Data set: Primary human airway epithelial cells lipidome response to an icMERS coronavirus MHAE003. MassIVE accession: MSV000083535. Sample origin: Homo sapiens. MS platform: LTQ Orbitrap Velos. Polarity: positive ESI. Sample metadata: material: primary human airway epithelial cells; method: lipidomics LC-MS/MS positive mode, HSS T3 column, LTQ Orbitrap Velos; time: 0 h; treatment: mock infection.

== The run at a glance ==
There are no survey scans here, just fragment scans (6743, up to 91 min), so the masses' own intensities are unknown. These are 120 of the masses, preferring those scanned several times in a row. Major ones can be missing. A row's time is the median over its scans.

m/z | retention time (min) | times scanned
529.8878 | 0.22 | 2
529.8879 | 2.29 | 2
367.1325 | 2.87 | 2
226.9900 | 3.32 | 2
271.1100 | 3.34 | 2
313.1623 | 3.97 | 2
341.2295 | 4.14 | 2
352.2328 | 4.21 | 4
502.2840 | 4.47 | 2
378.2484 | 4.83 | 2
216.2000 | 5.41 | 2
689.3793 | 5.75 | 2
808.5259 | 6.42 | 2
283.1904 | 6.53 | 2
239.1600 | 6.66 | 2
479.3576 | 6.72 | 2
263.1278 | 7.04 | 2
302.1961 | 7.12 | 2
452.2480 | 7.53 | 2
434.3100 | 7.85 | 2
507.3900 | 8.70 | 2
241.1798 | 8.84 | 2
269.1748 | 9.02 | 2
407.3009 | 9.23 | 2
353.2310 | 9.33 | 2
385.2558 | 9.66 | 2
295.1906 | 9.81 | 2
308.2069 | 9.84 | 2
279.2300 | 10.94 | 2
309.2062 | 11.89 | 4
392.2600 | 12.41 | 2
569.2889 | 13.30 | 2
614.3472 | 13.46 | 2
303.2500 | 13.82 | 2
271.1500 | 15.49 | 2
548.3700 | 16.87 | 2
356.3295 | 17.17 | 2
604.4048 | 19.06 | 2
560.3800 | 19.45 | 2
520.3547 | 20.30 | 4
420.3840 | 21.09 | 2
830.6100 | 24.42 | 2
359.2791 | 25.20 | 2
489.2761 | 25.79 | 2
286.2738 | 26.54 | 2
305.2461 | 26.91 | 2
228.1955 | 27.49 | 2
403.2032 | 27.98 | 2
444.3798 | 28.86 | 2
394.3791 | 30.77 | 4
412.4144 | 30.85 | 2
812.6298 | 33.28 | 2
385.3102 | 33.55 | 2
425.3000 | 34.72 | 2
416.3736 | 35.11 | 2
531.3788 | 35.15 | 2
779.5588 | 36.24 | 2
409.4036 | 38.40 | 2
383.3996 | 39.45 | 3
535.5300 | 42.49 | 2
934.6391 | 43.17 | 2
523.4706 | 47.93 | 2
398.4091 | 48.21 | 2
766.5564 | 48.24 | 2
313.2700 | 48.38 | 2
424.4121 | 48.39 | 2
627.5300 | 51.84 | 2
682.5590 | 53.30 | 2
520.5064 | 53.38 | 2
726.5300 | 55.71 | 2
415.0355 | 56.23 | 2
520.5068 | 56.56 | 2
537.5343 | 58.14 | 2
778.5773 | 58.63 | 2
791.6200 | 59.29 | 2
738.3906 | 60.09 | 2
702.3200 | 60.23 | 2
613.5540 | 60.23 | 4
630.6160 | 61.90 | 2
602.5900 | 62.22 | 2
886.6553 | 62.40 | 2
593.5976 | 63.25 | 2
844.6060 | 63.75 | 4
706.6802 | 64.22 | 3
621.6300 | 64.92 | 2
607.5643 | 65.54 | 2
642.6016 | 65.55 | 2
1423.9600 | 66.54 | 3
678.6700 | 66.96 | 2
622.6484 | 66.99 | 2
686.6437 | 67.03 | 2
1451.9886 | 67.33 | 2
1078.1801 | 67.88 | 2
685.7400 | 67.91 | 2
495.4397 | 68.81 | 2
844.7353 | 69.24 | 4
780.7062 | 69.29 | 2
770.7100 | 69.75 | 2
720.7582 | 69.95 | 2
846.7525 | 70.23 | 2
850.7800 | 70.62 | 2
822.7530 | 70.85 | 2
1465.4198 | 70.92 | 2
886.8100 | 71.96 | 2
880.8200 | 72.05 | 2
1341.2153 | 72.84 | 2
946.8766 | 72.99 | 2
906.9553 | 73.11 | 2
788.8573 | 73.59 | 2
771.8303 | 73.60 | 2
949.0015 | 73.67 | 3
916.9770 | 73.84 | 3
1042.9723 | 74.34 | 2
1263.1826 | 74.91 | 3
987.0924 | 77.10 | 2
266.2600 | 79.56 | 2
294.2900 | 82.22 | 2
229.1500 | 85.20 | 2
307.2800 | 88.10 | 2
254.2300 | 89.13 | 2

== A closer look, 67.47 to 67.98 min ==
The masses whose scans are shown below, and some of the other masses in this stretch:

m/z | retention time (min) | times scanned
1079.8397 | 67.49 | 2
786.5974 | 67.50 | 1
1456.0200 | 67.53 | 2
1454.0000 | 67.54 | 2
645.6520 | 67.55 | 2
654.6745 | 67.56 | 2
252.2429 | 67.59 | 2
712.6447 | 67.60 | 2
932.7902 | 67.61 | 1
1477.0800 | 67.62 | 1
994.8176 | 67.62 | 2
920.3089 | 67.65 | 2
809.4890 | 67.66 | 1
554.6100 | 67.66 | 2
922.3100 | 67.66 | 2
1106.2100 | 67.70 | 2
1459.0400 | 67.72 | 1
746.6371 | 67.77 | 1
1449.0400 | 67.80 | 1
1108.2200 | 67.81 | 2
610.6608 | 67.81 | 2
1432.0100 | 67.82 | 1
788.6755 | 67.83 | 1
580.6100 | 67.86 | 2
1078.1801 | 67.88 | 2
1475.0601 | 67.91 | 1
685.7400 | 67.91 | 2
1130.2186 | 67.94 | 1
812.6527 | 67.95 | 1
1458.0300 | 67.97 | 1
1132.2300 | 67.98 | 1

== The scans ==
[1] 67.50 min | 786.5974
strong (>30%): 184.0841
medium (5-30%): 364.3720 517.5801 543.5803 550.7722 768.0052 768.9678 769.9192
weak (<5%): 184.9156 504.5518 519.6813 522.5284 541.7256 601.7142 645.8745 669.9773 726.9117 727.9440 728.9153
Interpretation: Tentative composition C44H85NO8P+. A better scan would help confirm this.

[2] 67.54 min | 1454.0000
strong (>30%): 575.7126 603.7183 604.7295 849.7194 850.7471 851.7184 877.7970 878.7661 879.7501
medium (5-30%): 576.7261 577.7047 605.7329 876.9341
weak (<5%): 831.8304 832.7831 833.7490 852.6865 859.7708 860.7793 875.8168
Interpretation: Tentative composition C79H146NaO17P2+. The selected precursor is its M+2 isotope peak.

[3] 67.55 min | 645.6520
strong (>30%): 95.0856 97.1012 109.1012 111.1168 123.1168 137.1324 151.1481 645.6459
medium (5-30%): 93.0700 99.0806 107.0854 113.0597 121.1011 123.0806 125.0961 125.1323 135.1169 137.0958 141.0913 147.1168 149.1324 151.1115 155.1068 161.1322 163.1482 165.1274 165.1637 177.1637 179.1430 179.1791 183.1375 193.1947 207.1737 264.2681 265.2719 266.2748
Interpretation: Tentative composition C44H85O2+.

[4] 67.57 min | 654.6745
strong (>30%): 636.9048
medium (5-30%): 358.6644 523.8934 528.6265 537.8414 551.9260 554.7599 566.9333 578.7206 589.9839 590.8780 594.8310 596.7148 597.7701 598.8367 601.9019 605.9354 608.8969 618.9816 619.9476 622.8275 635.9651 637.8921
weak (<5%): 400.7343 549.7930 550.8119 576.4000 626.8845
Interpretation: Reads as inorganic or metal-containing ion.

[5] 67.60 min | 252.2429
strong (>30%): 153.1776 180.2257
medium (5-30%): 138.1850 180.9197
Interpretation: Composition C15H30N3+; not identified further. A better scan would help confirm this. Much of the strong signal is not assigned to this ion.

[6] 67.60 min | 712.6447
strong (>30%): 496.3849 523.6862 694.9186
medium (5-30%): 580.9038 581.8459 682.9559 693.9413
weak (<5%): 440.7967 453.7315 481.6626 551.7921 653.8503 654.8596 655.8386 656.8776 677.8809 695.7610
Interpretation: Composition C43H86NO6+; not identified further. A better scan would help confirm this. Much of the strong signal is not assigned to this ion.

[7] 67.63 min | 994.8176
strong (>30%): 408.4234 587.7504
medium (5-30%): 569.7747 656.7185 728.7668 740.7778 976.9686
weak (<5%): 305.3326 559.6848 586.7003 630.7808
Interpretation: Tentative composition C59H113NO8P+. A better scan would help confirm this.

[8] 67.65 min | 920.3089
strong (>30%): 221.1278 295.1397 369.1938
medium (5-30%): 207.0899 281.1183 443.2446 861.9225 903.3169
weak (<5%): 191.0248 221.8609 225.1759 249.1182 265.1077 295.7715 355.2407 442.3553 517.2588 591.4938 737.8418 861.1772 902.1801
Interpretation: Reads as siloxane background ion. A better scan would help confirm this.

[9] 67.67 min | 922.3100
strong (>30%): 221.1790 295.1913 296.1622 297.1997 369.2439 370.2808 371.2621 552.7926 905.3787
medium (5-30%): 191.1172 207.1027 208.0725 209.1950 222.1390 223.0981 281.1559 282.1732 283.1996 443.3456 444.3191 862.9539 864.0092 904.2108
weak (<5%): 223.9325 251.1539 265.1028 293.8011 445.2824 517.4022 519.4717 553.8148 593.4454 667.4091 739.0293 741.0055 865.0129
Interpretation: Reads as siloxane background ion. A better scan would help confirm this.

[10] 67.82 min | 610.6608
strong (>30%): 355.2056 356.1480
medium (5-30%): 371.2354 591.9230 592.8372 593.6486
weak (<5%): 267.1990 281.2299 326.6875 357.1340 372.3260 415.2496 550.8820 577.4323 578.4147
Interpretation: Reads as siloxane background ion. A better scan would help confirm this.

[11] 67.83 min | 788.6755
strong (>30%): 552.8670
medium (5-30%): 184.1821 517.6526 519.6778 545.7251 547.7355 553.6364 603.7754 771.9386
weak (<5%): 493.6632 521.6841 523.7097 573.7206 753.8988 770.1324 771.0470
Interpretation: Tentative composition C49H90NO6+. A better scan would help confirm this. Much of the strong signal is not assigned to this ion.

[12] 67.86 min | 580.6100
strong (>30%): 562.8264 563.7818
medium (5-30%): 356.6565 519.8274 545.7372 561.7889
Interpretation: Reads as inorganic or metal-containing ion.

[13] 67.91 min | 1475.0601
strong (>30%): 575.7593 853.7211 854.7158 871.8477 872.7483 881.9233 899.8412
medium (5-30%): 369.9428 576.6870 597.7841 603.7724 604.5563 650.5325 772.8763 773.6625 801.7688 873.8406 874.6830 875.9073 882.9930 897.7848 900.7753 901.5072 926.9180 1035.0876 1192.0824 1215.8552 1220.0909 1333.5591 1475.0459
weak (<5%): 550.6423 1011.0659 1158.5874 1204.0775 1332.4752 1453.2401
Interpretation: Tentative composition C81H154NO17P2+. Another ion of the same compound would help confirm this. Much of the strong signal is not assigned to this ion.

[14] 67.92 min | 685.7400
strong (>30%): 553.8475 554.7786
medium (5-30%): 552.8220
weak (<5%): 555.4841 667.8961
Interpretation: Reads as inorganic or metal-containing ion.

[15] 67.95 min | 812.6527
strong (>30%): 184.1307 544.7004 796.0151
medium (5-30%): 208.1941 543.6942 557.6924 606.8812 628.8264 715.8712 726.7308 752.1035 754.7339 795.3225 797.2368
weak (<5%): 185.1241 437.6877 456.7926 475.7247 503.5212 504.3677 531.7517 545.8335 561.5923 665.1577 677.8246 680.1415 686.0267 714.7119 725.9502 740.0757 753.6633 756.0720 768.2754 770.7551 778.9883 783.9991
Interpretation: Tentative composition C47H91NO7P+. A better scan would help confirm this. Much of the strong signal is not assigned to this ion.

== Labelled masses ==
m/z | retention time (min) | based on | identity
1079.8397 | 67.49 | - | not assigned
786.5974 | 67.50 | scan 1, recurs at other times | tentatively C44H85NO8P+ (perhaps background, or a peak's tail)
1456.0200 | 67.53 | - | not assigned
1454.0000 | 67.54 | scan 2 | perhaps an isotope peak of C79H146NaO17P2+
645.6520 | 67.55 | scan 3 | tentatively C44H85O2+
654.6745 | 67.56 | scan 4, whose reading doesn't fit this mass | not assigned
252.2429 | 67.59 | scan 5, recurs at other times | probably C15H30N3+ (the spectrum may be mixed) (perhaps background, or a peak's tail)
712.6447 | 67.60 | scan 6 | probably C43H86NO6+ (the spectrum may be mixed)
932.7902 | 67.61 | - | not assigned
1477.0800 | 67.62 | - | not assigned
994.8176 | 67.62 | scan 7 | tentatively C59H113NO8P+
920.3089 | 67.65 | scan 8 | probably a siloxane background ion
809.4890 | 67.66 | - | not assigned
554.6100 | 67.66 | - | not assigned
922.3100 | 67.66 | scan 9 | probably a siloxane background ion
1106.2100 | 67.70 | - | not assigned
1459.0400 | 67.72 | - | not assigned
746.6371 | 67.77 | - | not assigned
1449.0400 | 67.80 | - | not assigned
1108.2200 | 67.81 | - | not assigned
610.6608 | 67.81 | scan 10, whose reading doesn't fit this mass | not assigned
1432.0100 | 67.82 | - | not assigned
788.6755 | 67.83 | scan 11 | tentatively C49H90NO6+ (the spectrum may be mixed)
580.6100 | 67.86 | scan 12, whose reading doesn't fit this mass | not assigned
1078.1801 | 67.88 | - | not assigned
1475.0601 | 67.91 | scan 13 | tentatively C81H154NO17P2+ (the spectrum may be mixed)
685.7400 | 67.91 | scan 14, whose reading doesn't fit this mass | not assigned
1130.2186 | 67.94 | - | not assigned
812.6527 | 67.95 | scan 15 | tentatively C47H91NO7P+ (the spectrum may be mixed)
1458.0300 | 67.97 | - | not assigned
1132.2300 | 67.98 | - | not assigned